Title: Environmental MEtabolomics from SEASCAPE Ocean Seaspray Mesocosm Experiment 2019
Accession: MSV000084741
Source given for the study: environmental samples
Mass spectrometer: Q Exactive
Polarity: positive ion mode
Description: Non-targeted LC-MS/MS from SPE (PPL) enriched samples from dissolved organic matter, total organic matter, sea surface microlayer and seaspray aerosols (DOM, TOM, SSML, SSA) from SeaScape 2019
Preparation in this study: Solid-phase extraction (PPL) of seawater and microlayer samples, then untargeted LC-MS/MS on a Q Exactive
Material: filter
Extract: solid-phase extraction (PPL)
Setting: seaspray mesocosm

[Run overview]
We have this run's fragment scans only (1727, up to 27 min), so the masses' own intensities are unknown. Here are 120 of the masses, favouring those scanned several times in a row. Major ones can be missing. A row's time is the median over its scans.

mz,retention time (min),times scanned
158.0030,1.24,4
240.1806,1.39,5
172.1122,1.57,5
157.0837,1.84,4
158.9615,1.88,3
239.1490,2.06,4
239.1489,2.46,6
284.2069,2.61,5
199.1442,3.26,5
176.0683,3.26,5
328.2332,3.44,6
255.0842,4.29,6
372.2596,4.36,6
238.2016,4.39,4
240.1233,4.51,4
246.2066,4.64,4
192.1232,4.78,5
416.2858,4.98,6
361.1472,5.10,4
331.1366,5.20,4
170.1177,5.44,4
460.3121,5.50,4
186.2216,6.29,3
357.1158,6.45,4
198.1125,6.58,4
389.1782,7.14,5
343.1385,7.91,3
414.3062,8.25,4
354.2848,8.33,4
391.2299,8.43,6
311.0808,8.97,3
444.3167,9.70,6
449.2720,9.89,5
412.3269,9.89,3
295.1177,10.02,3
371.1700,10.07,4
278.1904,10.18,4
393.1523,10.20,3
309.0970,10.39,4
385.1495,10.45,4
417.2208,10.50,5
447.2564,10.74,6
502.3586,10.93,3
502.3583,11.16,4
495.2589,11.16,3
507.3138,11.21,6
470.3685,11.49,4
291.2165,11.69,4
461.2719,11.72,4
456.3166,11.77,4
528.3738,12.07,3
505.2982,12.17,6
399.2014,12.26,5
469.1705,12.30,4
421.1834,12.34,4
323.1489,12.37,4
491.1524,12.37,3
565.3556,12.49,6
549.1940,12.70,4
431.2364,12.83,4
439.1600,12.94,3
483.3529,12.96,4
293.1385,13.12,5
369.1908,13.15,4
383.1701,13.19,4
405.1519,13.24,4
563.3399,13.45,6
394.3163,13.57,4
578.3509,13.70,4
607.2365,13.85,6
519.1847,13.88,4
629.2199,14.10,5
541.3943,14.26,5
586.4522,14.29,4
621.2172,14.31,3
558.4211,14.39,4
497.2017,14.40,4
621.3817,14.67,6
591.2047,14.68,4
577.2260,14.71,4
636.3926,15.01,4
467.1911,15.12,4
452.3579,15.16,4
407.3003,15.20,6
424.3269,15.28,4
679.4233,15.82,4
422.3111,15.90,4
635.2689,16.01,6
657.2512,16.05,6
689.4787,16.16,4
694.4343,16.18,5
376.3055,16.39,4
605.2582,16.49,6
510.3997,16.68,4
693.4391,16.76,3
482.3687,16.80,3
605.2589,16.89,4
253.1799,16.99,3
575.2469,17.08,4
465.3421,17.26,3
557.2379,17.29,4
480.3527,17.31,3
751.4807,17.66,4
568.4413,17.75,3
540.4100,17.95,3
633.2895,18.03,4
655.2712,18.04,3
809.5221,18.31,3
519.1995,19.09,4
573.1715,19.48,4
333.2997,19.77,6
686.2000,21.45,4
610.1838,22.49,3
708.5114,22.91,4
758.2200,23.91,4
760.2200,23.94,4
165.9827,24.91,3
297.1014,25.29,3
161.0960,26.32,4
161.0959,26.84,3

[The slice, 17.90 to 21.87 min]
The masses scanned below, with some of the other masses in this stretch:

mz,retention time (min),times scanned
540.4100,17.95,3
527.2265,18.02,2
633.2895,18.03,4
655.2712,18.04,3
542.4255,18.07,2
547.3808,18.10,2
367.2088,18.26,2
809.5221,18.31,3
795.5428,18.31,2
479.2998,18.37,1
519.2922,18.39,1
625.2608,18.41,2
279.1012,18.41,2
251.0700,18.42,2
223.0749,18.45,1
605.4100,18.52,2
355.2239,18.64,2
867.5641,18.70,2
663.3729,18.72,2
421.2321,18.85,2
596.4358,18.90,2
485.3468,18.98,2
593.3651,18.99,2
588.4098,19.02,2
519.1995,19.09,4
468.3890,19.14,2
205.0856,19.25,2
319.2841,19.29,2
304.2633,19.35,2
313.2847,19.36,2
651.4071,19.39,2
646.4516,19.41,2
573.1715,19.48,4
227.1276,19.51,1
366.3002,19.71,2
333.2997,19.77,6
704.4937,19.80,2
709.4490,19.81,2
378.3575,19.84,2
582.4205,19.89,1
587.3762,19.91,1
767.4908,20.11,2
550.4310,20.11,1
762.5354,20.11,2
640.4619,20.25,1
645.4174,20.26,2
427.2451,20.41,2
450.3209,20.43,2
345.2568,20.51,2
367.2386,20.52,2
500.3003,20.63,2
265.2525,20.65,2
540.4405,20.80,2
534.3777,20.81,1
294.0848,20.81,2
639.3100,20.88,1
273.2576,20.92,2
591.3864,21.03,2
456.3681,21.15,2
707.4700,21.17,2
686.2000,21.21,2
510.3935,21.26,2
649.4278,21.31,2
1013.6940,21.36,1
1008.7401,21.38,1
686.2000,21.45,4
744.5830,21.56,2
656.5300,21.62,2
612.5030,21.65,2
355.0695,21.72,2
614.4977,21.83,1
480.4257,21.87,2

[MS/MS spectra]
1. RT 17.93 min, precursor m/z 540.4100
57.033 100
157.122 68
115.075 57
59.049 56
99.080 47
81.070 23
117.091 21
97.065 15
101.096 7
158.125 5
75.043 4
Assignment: Ion C27H58NO9+, likely [M+NH4]+ of C27H54O9; structure open. Estimated probability 0.90.
Ranked candidates for C27H54O9 [M+NH4]+:
C=CCOCC(C)OCC(C)OCC(C)OCC(C)OCC(C)OCC(C)OCC(C)OCC(C)O (in silico) 19%
C=CCOC(C)COC(C)COC(C)COC(C)COC(C)COC(C)COC(C)COC(C)CO (in silico) 3%
none of these 78%
Peaks:
57.033 C3H5O+
59.049 C3H7O+
75.043 C3H7O2+
81.070 C6H9+
97.065 C6H9O+
99.080 C6H11O+
101.096 C6H13O+
115.075 C6H11O2+
117.091 C6H13O2+
157.122 C9H17O2+

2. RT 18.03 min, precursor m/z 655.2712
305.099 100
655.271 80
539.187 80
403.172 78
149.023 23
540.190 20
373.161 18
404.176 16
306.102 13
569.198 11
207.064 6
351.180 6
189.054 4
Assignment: Ion C33H44NaO12+, likely [M+Na]+ of C33H44O12; structure open. Estimated probability 0.95.
Peaks:
149.023 C8H5O3+
189.054 C11H9O3+
305.099 C14H18NaO6+
351.180 C19H27O6+
373.161 C19H26NaO6+
403.172 C20H28NaO7+
539.187 C27H32NaO10+
569.198 C28H34NaO11+ (C5H10O lost)
655.271 C33H44NaO12+ precursor

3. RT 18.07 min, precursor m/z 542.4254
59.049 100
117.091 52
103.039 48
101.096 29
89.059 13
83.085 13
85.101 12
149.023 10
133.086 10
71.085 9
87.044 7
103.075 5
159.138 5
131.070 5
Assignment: Ion C27H60NO9+, likely [M+NH4]+ of C27H56O9; structure open. Estimated probability 0.97.
Ranked candidates for C27H56O9 [M+NH4]+:
CCCOC(C)COC(C)COC(C)COC(C)COC(C)COC(C)COC(C)COC(C)CO 18%
CC(O)COC(C)COC(C)COC(C)COC(C)COC(C)COC(C)COC(C)COC(C)C (in silico) 5%
none of these 77%
Peaks:
59.049 C3H7O+
71.085 C5H11+
83.085 C6H11+
85.101 C6H13+
87.044 C4H7O2+
89.059 C4H9O2+
101.096 C6H13O+
103.039 C4H7O3+
103.075 C5H11O2+
117.091 C6H13O2+
131.070 C6H11O3+
133.086 C6H13O3+
149.023 C8H5O3+
159.138 C9H19O2+

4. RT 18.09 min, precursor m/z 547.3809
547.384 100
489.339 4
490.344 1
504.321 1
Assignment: Elutes with scan 3, and together they fit one molecule, C27H56O9, as [M+NH4]+ there and [M+Na]+ here. The ion is then C27H56NaO9+.
Peaks:
489.339 C24H50NaO8+ (C3H6O lost)
547.384 C27H56NaO9+ precursor

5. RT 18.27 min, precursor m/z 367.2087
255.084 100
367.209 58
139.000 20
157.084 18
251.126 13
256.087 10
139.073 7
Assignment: Ion C18H32NaO6+, likely [M+Na]+ of C18H32O6; structure open. Estimated probability 1.00. Class: Fatty Acyls.
Peaks:
139.000 C4H4NaO4+
139.073 C6H12NaO2+
157.084 C6H14NaO3+
251.126 C12H20NaO4+
255.084 C10H16NaO6+
367.209 C18H32NaO6+ precursor

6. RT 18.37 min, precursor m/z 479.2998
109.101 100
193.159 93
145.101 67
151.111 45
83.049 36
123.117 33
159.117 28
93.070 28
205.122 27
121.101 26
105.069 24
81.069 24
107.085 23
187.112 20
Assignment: Composition C27H43O7+; not identified further. Estimated probability 1.00.
Peaks:
81.069 C6H9+
83.049 C5H7O+
93.070 C7H9+
105.069 C8H9+
107.085 C8H11+
109.101 C8H13+
121.101 C9H13+
123.117 C9H15+
145.101 C11H13+
151.111 C10H15O+
159.117 C12H15+
187.112 C13H15O+
193.159 C13H21O+
205.122 C13H17O2+

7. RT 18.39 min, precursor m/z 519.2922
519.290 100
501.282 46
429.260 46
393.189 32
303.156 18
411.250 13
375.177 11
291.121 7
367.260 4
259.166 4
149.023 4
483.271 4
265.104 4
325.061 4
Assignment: Ion C27H44NaO8+, likely [M+Na]+ of C27H44O8; structure open. Estimated probability 0.97.
Peaks:
149.023 C8H5O3+
259.166 C15H24NaO2+
265.104 C12H18NaO5+
291.121 C14H20NaO5+
303.156 C16H24NaO4+
367.260 C23H36NaO2+
375.177 C19H28NaO6+
393.189 C19H30NaO7+
411.250 C24H36NaO4+
429.260 C24H38NaO5+ (C3H6O3 lost)
501.282 C27H42NaO7+ (H2O lost)
519.290 C27H44NaO8+ precursor

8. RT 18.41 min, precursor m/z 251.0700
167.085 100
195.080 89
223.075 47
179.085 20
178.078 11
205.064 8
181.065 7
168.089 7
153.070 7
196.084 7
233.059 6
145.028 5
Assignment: Composition C16H11O3+; not identified further. Estimated probability 1.00.
Peaks:
145.028 C9H5O2+
153.070 C12H9+ (C4H2O3 lost)
167.085 C13H11+ (C3O3 lost)
178.078 C14H10+•
179.085 C14H11+ (C2O3 lost)
181.065 C13H9O+ (C3H2O2 lost)
195.080 C14H11O+ (C2O2 lost)
205.064 C15H9O+ (CH2O2 lost)
223.075 C15H11O2+ (CO lost)
233.059 C16H9O2+ (H2O lost)

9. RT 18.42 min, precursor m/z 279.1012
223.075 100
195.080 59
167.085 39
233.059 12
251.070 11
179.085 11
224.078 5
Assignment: Composition C18H15O3+; not identified further. Estimated probability 1.00.
Peaks:
167.085 C13H11+
179.085 C14H11+
195.080 C14H11O+ (C4H4O2 lost)
223.075 C15H11O2+ (C3H4O lost)
233.059 C16H9O2+ (C2H6O lost)
251.070 C16H11O3+ (C2H4 lost)

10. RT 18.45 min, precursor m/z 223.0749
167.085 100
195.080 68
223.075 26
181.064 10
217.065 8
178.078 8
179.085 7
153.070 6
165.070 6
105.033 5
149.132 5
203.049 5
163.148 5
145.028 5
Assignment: Composition C15H11O2+; not identified further. Estimated probability 1.00.
Peaks:
105.033 C7H5O+
145.028 C9H5O2+ (C6H6 lost)
153.070 C12H9+ (C3H2O2 lost)
165.070 C13H9+ (C2H2O2 lost)
167.085 C13H11+ (C2O2 lost)
179.085 C14H11+ (CO2 lost)
181.064 C13H9O+ (C2H2O lost)
195.080 C14H11O+ (CO lost)
223.075 C15H11O2+ precursor

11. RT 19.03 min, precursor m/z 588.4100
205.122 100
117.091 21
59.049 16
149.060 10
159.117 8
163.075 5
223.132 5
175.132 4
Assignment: Ion C31H58NO9+, likely [M+NH4]+ of C31H54O9; structure open. Estimated probability 0.78.
Peaks:
59.049 C3H7O+
117.091 C6H13O2+
149.060 C9H9O2+
159.117 C12H15+
163.075 C10H11O2+
175.132 C9H19O3+
205.122 C13H17O2+
223.132 C13H19O3+

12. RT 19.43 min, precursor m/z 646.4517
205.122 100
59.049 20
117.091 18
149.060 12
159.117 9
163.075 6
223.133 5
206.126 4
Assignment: Candidate ion formulas, none certain: C34H64NO10+, score 0.71. If right, neutral C34H60O10, [M+NH4]+. Under C34H64NO10+: assigned product ions: 223.133 C13H19O3+, 205.122 C13H17O2+, 163.075 C10H11O2+, 159.117 C12H15+, 149.060 C9H9O2+, 117.091 C6H13O2+, 59.049 C3H7O+. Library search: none.

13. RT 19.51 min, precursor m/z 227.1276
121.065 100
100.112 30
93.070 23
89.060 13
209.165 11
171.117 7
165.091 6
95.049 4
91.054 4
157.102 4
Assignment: [M+H]+ of C12H18O4; a weak lead is 2-[2-(2-phenoxyethoxy)ethoxy]ethanol, OCCOCCOCCOc1ccccc1 or something close to it. Estimated probability 0.51. Class: Phenol ethers.
Ranked candidates for C12H18O4 [M+H]+:
2-[2-(2-phenoxyethoxy)ethoxy]ethanol, OCCOCCOCCOc1ccccc1 43%
none of these 57%
Peaks:
89.060 C4H9O2+
91.054 C7H7+
93.070 C7H9+
95.049 C6H7O+
121.065 C8H9O+
165.091 C10H13O2+ (C2H6O2 lost)

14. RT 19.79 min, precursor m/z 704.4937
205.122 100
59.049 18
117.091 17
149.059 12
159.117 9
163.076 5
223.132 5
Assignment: Candidate ion formulas, none certain: C37H70NO11+, score 0.75. Under C37H70NO11+: peaks explained: 223.132 C13H19O3+, 205.122 C13H17O2+, 163.076 C10H11O2+, 159.117 C12H15+, 149.059 C9H9O2+, 117.091 C6H13O2+, 59.049 C3H7O+. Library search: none.

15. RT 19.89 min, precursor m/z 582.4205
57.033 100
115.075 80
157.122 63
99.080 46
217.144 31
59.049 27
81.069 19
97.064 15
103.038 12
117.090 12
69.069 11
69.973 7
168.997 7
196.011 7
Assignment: Best ion formula, uncertain: C29H60NO10+. Estimated probability 0.51.
Peaks:
57.033 C3H5O+
59.049 C3H7O+
69.069 C5H9+
81.069 C6H9+
97.064 C6H9O+
99.080 C6H11O+
115.075 C6H11O2+
117.090 C6H13O2+
157.122 C9H17O2+
217.144 C11H21O4+

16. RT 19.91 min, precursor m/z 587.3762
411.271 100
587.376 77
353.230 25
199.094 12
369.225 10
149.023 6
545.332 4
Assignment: No formula scored well. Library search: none.

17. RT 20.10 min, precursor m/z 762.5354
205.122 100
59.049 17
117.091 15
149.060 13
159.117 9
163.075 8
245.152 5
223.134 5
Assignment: Best ion formula, uncertain: C40H76NO12+. This ion alone may not settle the call. Estimated probability 0.72.
Peaks:
59.049 C3H7O+
117.091 C6H13O2+
149.060 C9H9O2+
159.117 C12H15+
163.075 C10H11O2+
205.122 C13H17O2+
245.152 C16H21O2+

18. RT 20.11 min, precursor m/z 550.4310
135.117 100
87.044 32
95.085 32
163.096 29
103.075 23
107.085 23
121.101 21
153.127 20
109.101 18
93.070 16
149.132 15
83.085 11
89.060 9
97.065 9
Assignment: Best ion formula, uncertain: C29H60NO8+. This ion alone may not settle the call. Estimated probability 0.57.
Peaks:
83.085 C6H11+
87.044 C4H7O2+
93.070 C7H9+
95.085 C7H11+
97.065 C6H9O+
103.075 C5H11O2+
107.085 C8H11+
109.101 C8H13+
121.101 C9H13+
135.117 C10H15+
149.132 C11H17+
153.127 C10H17O+
163.096 C7H15O4+

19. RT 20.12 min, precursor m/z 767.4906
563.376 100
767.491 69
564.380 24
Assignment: Best ion formula, uncertain: C40H72NaO12+. A better scan would help confirm this. Estimated probability 0.79.

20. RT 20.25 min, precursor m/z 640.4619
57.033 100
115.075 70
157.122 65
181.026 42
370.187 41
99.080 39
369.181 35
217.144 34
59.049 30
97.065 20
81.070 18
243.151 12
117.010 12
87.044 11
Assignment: Low-mass fragments fit 157.122 C9H17O2+, 115.075 C6H11O2+, 99.080 C6H11O+, 97.065 C6H9O+, 87.044 C4H7O2+, 81.070 C6H9+, 59.049 C3H7O+, 57.033 C3H5O+. No formula scored well. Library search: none.

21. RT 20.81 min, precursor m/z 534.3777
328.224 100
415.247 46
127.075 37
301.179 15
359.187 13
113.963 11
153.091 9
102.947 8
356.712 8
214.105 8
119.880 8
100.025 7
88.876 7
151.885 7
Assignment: Low-mass fragments fit 153.091 C9H13O2+, 127.075 C7H11O2+. No formula scored well. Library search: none.

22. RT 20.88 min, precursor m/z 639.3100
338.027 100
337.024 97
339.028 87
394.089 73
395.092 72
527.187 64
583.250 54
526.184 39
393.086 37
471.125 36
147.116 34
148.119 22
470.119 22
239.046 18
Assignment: Low-mass fragments fit 147.116 C11H15+. No formula scored well. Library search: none.

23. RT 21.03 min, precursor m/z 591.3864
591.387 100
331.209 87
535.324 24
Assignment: Ion C32H56NaO8+, likely [M+Na]+ of C32H56O8; structure open. Estimated probability 0.78.
Peaks:
331.209 C15H32NaO6+
535.324 C28H48NaO8+ (C4H8 lost)
591.387 C32H56NaO8+ precursor

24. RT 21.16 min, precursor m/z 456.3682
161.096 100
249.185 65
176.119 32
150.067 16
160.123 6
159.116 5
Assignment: Candidate ion formulas, none certain: C26H50NO5+, score 0.80. Under C26H50NO5+: assigned ions: 249.185 C16H25O2+, 161.096 C11H13O+, 159.116 C12H15+. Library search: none.

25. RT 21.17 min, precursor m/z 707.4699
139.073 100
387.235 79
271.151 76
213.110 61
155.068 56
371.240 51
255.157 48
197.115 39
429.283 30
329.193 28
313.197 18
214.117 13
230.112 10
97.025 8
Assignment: Best ion formula, uncertain: C35H72KO11+. This ion alone may not settle the call.

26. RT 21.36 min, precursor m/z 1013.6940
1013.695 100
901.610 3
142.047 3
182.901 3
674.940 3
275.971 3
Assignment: Composition C50H102NaO18+; not identified further. This ion alone may not settle the call.

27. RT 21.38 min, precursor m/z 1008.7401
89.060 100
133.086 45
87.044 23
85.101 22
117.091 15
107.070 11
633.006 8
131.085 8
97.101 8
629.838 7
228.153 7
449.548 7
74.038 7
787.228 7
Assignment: [M+NH4]+ of C50H102O18; a weak lead is CCCCCCCCCCCCCCCCOCCOCCOCCOCCOCCOCCOCCOCCOCCOCCOCCOCCOCCOCCOCCOCCOCCO or something close to it. Estimated probability 0.52.
Peaks:
85.101 C6H13+
87.044 C4H7O2+
89.060 C4H9O2+
97.101 C7H13+
107.070 C4H11O3+
117.091 C6H13O2+
131.085 C10H11+
133.086 C6H13O3+

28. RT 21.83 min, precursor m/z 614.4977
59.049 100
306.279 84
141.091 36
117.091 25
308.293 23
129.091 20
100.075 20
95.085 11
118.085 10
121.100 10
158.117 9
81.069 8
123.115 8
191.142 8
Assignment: Best ion formula, uncertain: C35H68NO7+. Estimated probability 0.55.
Peaks:
59.049 C3H7O+
81.069 C6H9+
95.085 C7H11+
117.091 C6H13O2+
129.091 C7H13O2+
141.091 C8H13O2+
158.117 C8H16NO2+
191.142 C13H19O+
306.279 C20H36NO+

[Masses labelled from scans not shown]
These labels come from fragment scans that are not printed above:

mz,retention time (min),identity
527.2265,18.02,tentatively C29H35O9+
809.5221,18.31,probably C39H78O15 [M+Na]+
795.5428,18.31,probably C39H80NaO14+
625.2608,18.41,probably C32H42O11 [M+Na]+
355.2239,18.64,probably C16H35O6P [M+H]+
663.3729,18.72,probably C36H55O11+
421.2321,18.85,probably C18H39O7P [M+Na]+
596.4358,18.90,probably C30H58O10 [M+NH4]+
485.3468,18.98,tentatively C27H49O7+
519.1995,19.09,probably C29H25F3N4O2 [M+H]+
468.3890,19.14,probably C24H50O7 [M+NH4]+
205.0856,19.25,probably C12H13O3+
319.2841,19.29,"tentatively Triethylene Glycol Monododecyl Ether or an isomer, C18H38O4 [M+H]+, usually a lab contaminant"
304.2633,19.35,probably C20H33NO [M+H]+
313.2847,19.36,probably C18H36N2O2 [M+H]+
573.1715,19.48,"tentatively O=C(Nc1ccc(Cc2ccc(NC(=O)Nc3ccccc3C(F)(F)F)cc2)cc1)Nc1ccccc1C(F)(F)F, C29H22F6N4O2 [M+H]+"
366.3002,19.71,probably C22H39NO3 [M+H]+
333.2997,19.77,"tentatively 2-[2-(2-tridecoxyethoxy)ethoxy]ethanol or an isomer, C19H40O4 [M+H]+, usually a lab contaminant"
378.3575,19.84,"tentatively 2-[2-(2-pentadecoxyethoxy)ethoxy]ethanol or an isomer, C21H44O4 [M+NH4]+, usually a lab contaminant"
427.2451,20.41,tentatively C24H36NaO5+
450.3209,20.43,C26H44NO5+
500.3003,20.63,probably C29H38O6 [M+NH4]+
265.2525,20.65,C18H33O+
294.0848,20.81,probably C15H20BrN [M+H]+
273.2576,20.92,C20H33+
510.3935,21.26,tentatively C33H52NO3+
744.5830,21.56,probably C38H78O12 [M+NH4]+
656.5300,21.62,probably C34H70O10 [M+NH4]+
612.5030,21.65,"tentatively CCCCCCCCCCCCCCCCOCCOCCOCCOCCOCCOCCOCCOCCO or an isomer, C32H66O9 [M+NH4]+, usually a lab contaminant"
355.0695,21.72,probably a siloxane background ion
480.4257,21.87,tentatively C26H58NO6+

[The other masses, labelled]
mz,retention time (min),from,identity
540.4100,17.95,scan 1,probably C27H54O9 [M+NH4]+
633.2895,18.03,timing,probably [M+H]+ of the molecule that gives 655.2712 (C33H44O12)
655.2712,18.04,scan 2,probably C33H44O12 [M+Na]+
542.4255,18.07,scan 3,probably C27H56O9 [M+NH4]+
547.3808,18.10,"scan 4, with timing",probably [M+Na]+ of the molecule that gives 542.4255 (C27H56O9)
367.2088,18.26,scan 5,probably C18H32O6 [M+Na]+
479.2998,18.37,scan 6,C27H43O7+
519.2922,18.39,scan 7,probably C27H44O8 [M+Na]+
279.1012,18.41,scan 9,C18H15O3+
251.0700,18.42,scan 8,C16H11O3+
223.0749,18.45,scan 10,C15H11O2+
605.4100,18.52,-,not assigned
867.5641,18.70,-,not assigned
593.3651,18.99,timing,probably [M+Na]+ of the molecule that gives 588.4098 (C31H54O9)
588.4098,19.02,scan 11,probably C31H54O9 [M+NH4]+
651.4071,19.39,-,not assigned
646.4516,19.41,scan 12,not assigned
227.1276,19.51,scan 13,"tentatively 2-[2-(2-phenoxyethoxy)ethoxy]ethanol or an isomer, C12H18O4 [M+H]+, usually a lab contaminant"
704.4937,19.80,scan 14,not assigned
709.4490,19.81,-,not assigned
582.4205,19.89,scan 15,tentatively C29H60NO10+
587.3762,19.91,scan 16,not assigned
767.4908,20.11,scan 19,tentatively C40H72NaO12+
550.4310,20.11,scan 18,tentatively C29H60NO8+
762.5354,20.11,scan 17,tentatively C40H76NO12+
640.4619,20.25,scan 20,not assigned
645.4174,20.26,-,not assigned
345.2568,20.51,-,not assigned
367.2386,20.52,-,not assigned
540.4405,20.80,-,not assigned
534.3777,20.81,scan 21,not assigned
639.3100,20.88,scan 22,not assigned
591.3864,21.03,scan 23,probably C32H56O8 [M+Na]+
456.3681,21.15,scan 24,not assigned
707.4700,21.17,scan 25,tentatively C35H72KO11+
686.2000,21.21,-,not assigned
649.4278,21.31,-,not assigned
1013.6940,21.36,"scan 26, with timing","probably [M+Na]+ of the molecule that gives 1008.7401 (C50H102O18), usually a lab contaminant"
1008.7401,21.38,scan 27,"tentatively CCCCCCCCCCCCCCCCOCCOCCOCCOCCOCCOCCOCCOCCOCCOCCOCCOCCOCCOCCOCCOCCOCCO or an isomer, C50H102O18 [M+NH4]+, usually a lab contaminant"
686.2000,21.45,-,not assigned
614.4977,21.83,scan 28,tentatively C35H68NO7+

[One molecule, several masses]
- At 18.04 min, 2 masses probably come from one molecule, C33H44O12: 655.2712 [M+Na]+ and 633.2895 [M+H]+.
- At 18.07 min, 2 masses probably come from one molecule, C27H56O9: 542.4255 [M+NH4]+ and 547.3808 [M+Na]+.
- At 19.02 min, 2 masses probably come from one molecule, C31H54O9: 588.4098 [M+NH4]+ and 593.3651 [M+Na]+.
- At 21.38 min, 2 masses probably come from one molecule, tentatively CCCCCCCCCCCCCCCCOCCOCCOCCOCCOCCOCCOCCOCCOCCOCCOCCOCCOCCOCCOCCOCCOCCO or an isomer (C50H102O18), usually a lab contaminant: 1008.7401 [M+NH4]+ and 1013.6940 [M+Na]+.